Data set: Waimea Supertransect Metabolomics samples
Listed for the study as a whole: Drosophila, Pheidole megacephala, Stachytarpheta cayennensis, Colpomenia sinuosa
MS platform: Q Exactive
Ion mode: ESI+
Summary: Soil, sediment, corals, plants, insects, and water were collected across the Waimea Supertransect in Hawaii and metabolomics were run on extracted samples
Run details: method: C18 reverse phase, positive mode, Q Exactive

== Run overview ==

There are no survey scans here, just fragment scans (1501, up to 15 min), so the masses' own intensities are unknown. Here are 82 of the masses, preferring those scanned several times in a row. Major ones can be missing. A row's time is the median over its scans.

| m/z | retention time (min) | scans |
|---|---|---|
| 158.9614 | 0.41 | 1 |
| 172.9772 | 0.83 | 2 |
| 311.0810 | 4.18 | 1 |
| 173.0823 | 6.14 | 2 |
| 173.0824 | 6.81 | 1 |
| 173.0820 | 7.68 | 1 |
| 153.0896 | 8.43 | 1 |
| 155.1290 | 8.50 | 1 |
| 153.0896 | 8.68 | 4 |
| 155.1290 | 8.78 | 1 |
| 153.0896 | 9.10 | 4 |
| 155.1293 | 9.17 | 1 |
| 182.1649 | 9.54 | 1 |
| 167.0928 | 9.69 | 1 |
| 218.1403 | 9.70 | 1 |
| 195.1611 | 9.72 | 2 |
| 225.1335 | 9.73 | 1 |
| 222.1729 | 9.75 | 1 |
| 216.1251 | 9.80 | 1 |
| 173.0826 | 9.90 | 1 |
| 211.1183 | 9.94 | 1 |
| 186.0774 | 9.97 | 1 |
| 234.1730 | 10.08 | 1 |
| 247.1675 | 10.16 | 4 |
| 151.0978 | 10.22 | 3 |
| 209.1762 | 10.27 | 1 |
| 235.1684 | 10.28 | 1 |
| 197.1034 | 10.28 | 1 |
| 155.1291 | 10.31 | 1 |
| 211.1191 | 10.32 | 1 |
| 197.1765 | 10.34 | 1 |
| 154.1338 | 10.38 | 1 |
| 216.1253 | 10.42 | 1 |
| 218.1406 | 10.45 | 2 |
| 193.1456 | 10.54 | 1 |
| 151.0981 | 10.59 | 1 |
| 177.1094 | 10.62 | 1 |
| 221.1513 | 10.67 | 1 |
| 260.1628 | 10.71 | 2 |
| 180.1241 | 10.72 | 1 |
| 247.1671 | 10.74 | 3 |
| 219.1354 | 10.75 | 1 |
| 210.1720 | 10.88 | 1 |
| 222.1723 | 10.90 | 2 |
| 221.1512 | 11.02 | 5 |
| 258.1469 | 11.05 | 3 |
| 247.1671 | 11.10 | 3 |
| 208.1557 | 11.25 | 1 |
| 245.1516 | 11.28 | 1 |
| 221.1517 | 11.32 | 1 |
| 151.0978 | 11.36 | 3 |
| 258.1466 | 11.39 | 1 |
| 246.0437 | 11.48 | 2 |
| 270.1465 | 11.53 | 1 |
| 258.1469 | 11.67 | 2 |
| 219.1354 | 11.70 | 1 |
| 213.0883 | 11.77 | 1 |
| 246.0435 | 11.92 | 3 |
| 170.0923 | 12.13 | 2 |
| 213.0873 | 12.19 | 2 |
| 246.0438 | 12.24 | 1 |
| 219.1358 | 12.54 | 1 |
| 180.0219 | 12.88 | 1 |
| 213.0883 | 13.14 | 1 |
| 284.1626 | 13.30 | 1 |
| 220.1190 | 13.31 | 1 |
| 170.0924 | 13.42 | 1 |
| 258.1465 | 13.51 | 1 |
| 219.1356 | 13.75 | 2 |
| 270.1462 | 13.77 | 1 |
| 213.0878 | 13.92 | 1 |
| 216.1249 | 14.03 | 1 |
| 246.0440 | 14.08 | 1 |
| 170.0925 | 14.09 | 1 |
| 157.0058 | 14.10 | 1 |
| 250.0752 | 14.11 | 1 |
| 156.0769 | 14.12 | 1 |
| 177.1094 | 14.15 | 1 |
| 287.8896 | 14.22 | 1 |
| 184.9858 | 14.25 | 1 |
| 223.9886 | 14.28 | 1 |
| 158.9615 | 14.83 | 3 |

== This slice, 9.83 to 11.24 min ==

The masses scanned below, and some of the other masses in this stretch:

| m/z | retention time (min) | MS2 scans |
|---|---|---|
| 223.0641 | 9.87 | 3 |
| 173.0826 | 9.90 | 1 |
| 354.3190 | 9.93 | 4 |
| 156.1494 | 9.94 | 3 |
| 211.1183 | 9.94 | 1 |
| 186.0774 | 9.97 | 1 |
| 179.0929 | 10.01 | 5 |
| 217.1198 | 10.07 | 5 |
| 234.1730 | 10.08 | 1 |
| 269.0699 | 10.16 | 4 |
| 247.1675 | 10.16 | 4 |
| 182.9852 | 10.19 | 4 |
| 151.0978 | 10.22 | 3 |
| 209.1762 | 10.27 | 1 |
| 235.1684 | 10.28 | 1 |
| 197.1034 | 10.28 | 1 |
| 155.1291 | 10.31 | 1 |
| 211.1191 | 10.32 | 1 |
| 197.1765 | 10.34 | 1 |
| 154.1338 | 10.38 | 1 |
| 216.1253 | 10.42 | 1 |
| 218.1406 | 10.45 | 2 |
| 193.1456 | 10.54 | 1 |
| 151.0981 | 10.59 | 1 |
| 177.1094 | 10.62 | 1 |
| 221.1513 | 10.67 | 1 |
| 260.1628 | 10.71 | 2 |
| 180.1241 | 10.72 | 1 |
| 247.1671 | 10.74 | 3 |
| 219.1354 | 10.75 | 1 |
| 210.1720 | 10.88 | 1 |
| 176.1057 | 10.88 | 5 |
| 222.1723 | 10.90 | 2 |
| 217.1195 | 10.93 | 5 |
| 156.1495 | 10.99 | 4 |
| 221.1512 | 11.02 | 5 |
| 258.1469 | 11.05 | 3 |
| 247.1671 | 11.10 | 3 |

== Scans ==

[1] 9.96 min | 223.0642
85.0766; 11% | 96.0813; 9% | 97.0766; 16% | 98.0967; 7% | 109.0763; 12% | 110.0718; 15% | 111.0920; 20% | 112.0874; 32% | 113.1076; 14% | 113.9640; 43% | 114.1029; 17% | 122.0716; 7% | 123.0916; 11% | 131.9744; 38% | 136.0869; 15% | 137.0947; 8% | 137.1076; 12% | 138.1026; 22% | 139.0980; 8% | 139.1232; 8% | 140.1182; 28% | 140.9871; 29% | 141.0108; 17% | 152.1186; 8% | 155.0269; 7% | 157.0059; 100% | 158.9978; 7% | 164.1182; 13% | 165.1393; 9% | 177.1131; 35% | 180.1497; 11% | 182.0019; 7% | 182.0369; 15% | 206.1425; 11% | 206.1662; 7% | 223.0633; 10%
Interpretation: Reads as iron adduct ion (FeC8H18NONa+). Confidence 0.90.

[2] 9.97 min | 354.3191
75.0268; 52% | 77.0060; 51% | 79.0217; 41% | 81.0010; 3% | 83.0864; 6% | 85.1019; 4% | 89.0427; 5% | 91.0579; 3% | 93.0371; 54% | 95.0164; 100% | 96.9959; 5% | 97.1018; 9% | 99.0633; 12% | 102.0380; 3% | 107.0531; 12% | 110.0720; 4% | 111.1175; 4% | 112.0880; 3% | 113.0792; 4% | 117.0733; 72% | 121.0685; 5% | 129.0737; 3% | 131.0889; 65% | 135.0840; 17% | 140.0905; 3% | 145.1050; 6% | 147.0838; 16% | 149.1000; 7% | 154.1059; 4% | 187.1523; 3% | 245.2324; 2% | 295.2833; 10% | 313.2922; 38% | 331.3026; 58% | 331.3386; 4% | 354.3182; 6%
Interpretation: Low-mass fragments fit 97.1018 C7H13+, 83.0864 C6H11+.

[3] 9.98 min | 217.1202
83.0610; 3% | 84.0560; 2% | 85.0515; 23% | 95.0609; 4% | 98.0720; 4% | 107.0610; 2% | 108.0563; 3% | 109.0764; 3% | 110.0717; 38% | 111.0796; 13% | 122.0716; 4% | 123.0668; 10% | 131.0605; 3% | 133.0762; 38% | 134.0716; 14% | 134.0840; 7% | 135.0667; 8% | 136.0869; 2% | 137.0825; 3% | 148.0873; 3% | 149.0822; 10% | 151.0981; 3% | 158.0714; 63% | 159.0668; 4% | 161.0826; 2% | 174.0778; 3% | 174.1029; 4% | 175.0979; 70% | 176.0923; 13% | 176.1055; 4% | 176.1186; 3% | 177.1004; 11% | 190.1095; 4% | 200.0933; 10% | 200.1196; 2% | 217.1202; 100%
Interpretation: Likely formula C10H12N6 ([M+H]+, ion C10H13N6+). Confidence 0.78.
Assigned peaks: 83.0610 C4H7N2+ | 95.0609 C5H7N2+ | 98.0720 C4H8N3+ | 108.0563 C5H6N3+ | 109.0764 C6H9N2+ | 110.0717 C5H8N3+ | 123.0668 C5H7N4+ | 131.0605 C8H7N2+ | 133.0762 C8H9N2+ | 135.0667 C6H7N4+ | 148.0873 C8H10N3+ | 149.0822 C7H9N4+ | 158.0714 C9H8N3+ | 159.0668 C8H7N4+ | 174.0778 C8H8N5+ | 175.0979 C9H11N4+ | 177.1004 C8H11N5+• | 190.1095 C9H12N5+ | 200.0933 C10H10N5+ | 217.1202 precursor

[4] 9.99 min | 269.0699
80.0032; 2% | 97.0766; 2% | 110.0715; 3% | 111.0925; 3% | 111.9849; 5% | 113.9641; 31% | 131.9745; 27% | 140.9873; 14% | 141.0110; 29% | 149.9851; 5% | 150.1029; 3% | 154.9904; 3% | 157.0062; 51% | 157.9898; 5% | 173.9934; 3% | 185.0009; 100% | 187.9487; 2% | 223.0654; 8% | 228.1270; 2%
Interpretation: Reads as iron adduct ion (FeC9H17N4O2+). Confidence 0.64.

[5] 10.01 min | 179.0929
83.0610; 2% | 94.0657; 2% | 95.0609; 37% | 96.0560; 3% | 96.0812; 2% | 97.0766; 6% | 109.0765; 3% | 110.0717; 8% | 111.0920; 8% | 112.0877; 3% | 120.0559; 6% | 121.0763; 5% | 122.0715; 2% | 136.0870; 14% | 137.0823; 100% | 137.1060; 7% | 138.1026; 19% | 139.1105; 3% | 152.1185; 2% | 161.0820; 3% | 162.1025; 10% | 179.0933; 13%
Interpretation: Likely formula C8H10N4O ([M+H]+, ion C8H11N4O+). Confidence 0.82.
Assigned peaks: 95.0609 C5H7N2+ | 97.0766 C5H9N2+ | 110.0717 C5H8N3+ | 111.0920 C6H11N2+ | 121.0763 C7H9N2+ | 179.0933 precursor

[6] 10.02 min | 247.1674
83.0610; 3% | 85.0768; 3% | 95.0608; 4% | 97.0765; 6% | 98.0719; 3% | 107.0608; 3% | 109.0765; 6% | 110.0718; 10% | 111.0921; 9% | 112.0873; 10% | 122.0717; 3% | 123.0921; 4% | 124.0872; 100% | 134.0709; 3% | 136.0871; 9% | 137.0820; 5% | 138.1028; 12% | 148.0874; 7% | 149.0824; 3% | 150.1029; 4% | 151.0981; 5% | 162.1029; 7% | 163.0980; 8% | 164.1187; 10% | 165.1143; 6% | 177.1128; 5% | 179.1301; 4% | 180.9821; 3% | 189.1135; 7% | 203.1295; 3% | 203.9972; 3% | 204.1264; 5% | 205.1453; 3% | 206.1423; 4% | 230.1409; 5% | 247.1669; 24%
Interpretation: Tentative composition C12H19N6+. Confidence 0.57.
Assigned peaks: 95.0608 C5H7N2+ | 97.0765 C5H9N2+ | 109.0765 C6H9N2+ | 110.0718 C5H8N3+ | 111.0921 C6H11N2+ | 112.0873 C5H10N3+ | 123.0921 C7H11N2+ | 138.1028 C7H12N3+ | 148.0874 C8H10N3+ | 150.1029 C8H12N3+ | 151.0981 C7H11N4+ | 162.1029 C9H12N3+ | 163.0980 C8H11N4+ | 164.1187 C9H14N3+ | 165.1143 C8H13N4+ | 179.1301 C9H15N4+ | 189.1135 C10H13N4+ | 230.1409 C12H16N5+ | 247.1669 precursor

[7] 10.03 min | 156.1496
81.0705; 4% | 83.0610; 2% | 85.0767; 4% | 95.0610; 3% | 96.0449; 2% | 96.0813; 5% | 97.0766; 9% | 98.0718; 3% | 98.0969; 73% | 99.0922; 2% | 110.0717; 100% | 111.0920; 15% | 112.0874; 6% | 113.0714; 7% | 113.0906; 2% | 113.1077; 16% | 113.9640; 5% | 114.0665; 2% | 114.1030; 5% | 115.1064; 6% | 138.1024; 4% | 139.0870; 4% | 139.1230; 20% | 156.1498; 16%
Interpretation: Likely formula C8H17N3 ([M+H]+, ion C8H18N3+). Confidence 0.82.
Assigned peaks: 81.0705 C6H9+ | 85.0767 C4H9N2+ | 96.0813 C6H10N+ | 97.0766 C5H9N2+ | 98.0969 C6H12N+ | 111.0920 C6H11N2+ | 112.0874 C5H10N3+ | 113.1077 C6H13N2+ | 114.1030 C5H12N3+ | 139.1230 C8H15N2+ | 156.1498 precursor

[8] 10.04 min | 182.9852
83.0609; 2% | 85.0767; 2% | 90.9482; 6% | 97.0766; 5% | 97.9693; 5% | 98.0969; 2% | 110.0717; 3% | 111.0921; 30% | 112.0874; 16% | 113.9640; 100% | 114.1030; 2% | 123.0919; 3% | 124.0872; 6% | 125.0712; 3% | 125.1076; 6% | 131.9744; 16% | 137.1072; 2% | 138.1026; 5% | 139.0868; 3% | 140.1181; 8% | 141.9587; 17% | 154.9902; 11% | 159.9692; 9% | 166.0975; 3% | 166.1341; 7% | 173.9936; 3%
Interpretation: Likely inorganic or metal-containing ion. This scan alone may not settle the call. Confidence 0.78.

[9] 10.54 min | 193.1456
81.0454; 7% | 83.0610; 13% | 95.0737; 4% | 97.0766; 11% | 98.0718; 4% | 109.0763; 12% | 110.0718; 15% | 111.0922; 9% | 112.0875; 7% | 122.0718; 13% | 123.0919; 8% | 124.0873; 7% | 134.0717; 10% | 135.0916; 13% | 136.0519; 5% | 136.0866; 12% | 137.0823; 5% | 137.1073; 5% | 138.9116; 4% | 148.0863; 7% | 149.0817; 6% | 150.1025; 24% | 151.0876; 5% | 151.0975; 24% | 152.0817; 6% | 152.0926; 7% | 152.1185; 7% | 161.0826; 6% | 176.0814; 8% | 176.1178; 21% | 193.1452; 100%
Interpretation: Ion formula C10H17N4+; adduct and structure open. Confidence 0.99.
Assigned peaks: 81.0454 C4H5N2+ | 83.0610 C4H7N2+ | 97.0766 C5H9N2+ | 98.0718 C4H8N3+ | 109.0763 C6H9N2+ | 110.0718 C5H8N3+ | 111.0922 C6H11N2+ | 112.0875 C5H10N3+ | 123.0919 C7H11N2+ | 135.0916 C8H11N2+ | 137.1073 C8H13N2+ | 149.0817 C7H9N4+ | 150.1025 C8H12N3+ | 151.0975 C7H11N4+ | 152.1185 C8H14N3+ | 176.1178 C10H14N3+ | 193.1452 precursor

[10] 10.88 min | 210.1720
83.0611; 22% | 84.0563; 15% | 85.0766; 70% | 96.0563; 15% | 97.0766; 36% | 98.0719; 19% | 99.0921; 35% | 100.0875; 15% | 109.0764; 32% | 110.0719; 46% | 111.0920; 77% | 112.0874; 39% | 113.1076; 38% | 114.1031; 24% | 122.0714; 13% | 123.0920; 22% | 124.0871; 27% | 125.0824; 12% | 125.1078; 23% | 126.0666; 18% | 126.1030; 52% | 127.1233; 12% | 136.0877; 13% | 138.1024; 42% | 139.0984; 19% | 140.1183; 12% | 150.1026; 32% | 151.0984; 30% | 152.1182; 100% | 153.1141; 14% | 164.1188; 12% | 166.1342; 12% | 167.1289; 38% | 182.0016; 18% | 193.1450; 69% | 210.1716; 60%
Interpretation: Ion formula C10H20N5+; adduct and structure open. Another ion of the same compound would help confirm this. Confidence 0.97.
Assigned peaks: 83.0611 C4H7N2+ | 84.0563 C3H6N3+ | 85.0766 C4H9N2+ | 96.0563 C4H6N3+ | 97.0766 C5H9N2+ | 98.0719 C4H8N3+ | 99.0921 C5H11N2+ | 100.0875 C4H10N3+ | 109.0764 C6H9N2+ | 110.0719 C5H8N3+ | 111.0920 C6H11N2+ | 112.0874 C5H10N3+ | 113.1076 C6H13N2+ | 114.1031 C5H12N3+ | 123.0920 C7H11N2+ | 125.0824 C5H9N4+ | 125.1078 C7H13N2+ | 126.1030 C6H12N3+ | 127.1233 C7H15N2+ | 138.1024 C7H12N3+ | 139.0984 C6H11N4+ | 140.1183 C7H14N3+ | 150.1026 C8H12N3+ | 151.0984 C7H11N4+ | 152.1182 C8H14N3+ | 153.1141 C7H13N4+ | 164.1188 C9H14N3+ | 166.1342 C9H16N3+ | 167.1289 C8H15N4+ | 193.1450 C10H17N4+ | 210.1716 precursor

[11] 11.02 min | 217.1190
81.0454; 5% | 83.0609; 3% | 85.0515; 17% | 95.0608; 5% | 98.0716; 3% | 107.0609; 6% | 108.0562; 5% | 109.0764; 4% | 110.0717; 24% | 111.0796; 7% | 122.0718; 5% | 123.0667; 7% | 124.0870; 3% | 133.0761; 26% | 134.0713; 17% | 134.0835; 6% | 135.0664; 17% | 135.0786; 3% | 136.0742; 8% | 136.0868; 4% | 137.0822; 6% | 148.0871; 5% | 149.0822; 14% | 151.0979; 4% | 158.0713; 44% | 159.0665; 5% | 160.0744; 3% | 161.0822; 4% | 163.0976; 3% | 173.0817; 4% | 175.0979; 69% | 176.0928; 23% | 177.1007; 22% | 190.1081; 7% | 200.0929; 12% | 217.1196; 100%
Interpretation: Tentative composition C10H13N6+. Confidence 0.78.
Assigned peaks: 81.0454 C4H5N2+ | 83.0609 C4H7N2+ | 95.0608 C5H7N2+ | 107.0609 C6H7N2+ | 108.0562 C5H6N3+ | 109.0764 C6H9N2+ | 110.0717 C5H8N3+ | 123.0667 C5H7N4+ | 133.0761 C8H9N2+ | 135.0664 C6H7N4+ | 136.0742 C6H8N4+• | 148.0871 C8H10N3+ | 149.0822 C7H9N4+ | 151.0979 C7H11N4+ | 158.0713 C9H8N3+ | 159.0665 C8H7N4+ | 163.0976 C8H11N4+ | 173.0817 C9H9N4+ | 175.0979 C9H11N4+ | 176.0928 C8H10N5+ | 190.1081 C9H12N5+ | 200.0929 C10H10N5+ | 217.1196 precursor

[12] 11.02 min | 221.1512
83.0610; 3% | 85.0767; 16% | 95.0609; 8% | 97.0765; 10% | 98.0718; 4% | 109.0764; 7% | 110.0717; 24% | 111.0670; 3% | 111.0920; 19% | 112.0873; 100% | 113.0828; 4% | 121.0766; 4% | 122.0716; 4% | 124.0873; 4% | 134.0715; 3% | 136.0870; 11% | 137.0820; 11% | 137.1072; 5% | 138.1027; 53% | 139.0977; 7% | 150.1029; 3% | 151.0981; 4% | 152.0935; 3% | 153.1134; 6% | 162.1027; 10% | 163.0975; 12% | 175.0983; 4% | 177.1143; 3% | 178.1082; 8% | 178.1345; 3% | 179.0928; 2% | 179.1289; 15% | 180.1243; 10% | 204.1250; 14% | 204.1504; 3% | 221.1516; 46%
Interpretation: Likely formula C10H16N6 ([M+H]+, ion C10H17N6+). Confidence 0.84.
Assigned peaks: 85.0767 C4H9N2+ | 95.0609 C5H7N2+ | 97.0765 C5H9N2+ | 98.0718 C4H8N3+ | 109.0764 C6H9N2+ | 110.0717 C5H8N3+ | 111.0920 C6H11N2+ | 112.0873 C5H10N3+ | 137.1072 C8H13N2+ | 138.1027 C7H12N3+ | 139.0977 C6H11N4+ | 153.1134 C7H13N4+ | 162.1027 C9H12N3+ | 163.0975 C8H11N4+ | 175.0983 C9H11N4+ | 178.1082 C8H12N5+ | 179.1289 C9H15N4+ | 180.1243 C8H14N5+ | 204.1250 C10H14N5+ | 221.1516 precursor

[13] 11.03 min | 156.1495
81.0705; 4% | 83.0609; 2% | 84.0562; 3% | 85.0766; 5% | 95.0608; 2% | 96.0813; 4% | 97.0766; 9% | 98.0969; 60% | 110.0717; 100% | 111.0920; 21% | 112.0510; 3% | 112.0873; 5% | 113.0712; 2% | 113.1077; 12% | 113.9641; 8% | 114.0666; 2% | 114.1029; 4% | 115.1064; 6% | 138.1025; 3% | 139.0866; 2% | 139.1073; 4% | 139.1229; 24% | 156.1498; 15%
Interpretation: Likely formula C8H17N3 ([M+H]+, ion C8H18N3+). Confidence 0.82.
Assigned peaks: 85.0766 C4H9N2+ | 96.0813 C6H10N+ | 97.0766 C5H9N2+ | 98.0969 C6H12N+ | 111.0920 C6H11N2+ | 112.0873 C5H10N3+ | 113.1077 C6H13N2+ | 139.1229 C8H15N2+ | 156.1498 precursor

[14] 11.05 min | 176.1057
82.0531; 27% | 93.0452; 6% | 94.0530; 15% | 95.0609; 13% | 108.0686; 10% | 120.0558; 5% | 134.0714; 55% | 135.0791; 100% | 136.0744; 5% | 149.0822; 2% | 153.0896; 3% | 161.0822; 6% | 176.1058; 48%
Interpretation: No annotation.

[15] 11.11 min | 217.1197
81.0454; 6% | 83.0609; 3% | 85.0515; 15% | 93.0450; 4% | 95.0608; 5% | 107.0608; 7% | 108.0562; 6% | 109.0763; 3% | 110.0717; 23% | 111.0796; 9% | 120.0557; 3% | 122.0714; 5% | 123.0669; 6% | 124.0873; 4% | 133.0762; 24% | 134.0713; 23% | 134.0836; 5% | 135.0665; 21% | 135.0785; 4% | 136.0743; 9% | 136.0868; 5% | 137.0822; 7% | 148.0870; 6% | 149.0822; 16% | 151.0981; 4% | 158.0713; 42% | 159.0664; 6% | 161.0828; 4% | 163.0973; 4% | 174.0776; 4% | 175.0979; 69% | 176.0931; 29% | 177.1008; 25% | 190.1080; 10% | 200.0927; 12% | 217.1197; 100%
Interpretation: Tentative composition C10H13N6+. Confidence 0.81.
Assigned peaks: 81.0454 C4H5N2+ | 83.0609 C4H7N2+ | 93.0450 C5H5N2+ | 95.0608 C5H7N2+ | 107.0608 C6H7N2+ | 108.0562 C5H6N3+ | 109.0763 C6H9N2+ | 110.0717 C5H8N3+ | 123.0669 C5H7N4+ | 133.0762 C8H9N2+ | 135.0665 C6H7N4+ | 136.0743 C6H8N4+• | 148.0870 C8H10N3+ | 149.0822 C7H9N4+ | 151.0981 C7H11N4+ | 158.0713 C9H8N3+ | 159.0664 C8H7N4+ | 174.0776 C8H8N5+ | 175.0979 C9H11N4+ | 176.0931 C8H10N5+ | 177.1008 C8H11N5+• | 200.0927 C10H10N5+ | 217.1197 precursor

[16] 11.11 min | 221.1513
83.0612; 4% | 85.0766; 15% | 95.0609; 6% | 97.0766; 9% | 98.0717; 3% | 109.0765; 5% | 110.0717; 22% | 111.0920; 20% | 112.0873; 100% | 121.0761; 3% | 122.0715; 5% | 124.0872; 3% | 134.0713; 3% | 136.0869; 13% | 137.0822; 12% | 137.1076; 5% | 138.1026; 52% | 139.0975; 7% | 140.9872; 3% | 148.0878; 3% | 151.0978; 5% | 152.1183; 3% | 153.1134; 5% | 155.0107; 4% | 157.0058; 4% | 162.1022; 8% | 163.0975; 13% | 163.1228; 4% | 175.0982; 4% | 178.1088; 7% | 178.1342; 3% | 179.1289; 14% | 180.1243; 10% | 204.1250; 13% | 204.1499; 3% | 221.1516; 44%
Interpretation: Likely formula C10H16N6 ([M+H]+, ion C10H17N6+). Confidence 0.84.
Assigned peaks: 83.0612 C4H7N2+ | 85.0766 C4H9N2+ | 95.0609 C5H7N2+ | 97.0766 C5H9N2+ | 109.0765 C6H9N2+ | 110.0717 C5H8N3+ | 111.0920 C6H11N2+ | 112.0873 C5H10N3+ | 137.1076 C8H13N2+ | 138.1026 C7H12N3+ | 139.0975 C6H11N4+ | 151.0978 C7H11N4+ | 153.1134 C7H13N4+ | 162.1022 C9H12N3+ | 163.0975 C8H11N4+ | 175.0982 C9H11N4+ | 178.1088 C8H12N5+ | 179.1289 C9H15N4+ | 180.1243 C8H14N5+ | 204.1250 C10H14N5+ | 221.1516 precursor

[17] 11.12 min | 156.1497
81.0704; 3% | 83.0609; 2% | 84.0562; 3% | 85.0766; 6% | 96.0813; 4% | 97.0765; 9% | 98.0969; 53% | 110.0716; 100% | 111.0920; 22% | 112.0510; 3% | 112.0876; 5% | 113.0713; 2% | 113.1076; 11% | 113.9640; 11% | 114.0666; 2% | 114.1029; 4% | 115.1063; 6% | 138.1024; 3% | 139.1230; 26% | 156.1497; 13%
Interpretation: Likely formula C8H17N3 ([M+H]+, ion C8H18N3+). Confidence 0.82.
Assigned peaks: 85.0766 C4H9N2+ | 96.0813 C6H10N+ | 97.0765 C5H9N2+ | 98.0969 C6H12N+ | 111.0920 C6H11N2+ | 112.0876 C5H10N3+ | 113.1076 C6H13N2+ | 139.1230 C8H15N2+ | 156.1497 precursor

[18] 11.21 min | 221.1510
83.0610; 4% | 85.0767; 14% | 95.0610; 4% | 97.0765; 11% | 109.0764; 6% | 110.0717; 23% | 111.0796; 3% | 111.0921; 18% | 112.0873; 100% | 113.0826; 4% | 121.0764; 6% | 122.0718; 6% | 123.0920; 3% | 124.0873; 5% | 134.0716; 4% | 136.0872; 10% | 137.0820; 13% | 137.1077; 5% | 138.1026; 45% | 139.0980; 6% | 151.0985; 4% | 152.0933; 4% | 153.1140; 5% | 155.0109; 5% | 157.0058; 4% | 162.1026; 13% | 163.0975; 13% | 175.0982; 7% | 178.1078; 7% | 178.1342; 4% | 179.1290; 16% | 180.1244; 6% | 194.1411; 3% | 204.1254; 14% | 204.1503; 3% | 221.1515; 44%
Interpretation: Likely formula C10H16N6 ([M+H]+, ion C10H17N6+). Confidence 0.84.
Assigned peaks: 85.0767 C4H9N2+ | 95.0610 C5H7N2+ | 97.0765 C5H9N2+ | 109.0764 C6H9N2+ | 110.0717 C5H8N3+ | 111.0921 C6H11N2+ | 112.0873 C5H10N3+ | 121.0764 C7H9N2+ | 137.1077 C8H13N2+ | 138.1026 C7H12N3+ | 139.0980 C6H11N4+ | 153.1140 C7H13N4+ | 162.1026 C9H12N3+ | 163.0975 C8H11N4+ | 175.0982 C9H11N4+ | 179.1290 C9H15N4+ | 180.1244 C8H14N5+ | 204.1254 C10H14N5+ | 221.1515 precursor

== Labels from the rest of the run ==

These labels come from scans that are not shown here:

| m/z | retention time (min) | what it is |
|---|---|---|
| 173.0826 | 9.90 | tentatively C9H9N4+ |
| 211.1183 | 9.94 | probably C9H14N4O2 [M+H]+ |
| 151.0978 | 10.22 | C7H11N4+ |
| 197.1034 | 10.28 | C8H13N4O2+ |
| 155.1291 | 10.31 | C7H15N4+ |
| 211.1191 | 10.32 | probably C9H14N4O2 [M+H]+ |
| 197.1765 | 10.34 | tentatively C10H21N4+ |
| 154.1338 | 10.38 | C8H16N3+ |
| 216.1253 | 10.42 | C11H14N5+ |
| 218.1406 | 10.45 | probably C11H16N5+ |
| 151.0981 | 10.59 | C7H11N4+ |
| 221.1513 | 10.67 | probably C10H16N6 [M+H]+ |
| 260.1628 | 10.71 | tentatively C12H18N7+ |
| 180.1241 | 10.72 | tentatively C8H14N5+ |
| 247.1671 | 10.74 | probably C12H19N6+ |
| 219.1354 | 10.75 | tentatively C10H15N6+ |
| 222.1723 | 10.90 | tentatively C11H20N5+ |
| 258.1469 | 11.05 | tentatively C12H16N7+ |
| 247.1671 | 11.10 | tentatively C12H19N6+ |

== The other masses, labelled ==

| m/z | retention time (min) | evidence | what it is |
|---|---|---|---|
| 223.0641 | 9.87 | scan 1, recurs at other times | probably an iron adduct ion (perhaps background, or a peak's tail) |
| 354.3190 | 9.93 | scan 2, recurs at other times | unlabelled (perhaps background, or a peak's tail) |
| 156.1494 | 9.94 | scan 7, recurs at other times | probably C8H17N3 [M+H]+ (perhaps background, or a peak's tail) |
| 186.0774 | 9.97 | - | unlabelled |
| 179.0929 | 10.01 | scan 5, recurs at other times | probably C8H10N4O [M+H]+ (perhaps background, or a peak's tail) |
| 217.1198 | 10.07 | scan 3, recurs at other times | probably C10H12N6 [M+H]+ (perhaps background, or a peak's tail) |
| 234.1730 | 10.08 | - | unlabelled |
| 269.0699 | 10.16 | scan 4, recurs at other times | probably an iron adduct ion (perhaps background, or a peak's tail) |
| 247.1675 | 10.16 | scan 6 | tentatively C12H19N6+ |
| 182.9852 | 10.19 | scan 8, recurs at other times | probably an inorganic or metal-containing ion (perhaps background, or a peak's tail) |
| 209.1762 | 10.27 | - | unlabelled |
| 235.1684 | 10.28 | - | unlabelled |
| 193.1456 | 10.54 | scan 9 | C10H17N4+ |
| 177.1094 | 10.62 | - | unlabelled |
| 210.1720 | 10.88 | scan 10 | probably C10H20N5+ |
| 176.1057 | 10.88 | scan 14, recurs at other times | unlabelled (perhaps background, or a peak's tail) |
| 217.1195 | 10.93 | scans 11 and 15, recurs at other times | tentatively C10H13N6+ (perhaps background, or a peak's tail) |
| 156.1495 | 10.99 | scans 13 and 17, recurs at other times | probably C8H17N3 [M+H]+ (perhaps background, or a peak's tail) |
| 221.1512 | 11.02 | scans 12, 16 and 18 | probably C10H16N6 [M+H]+ |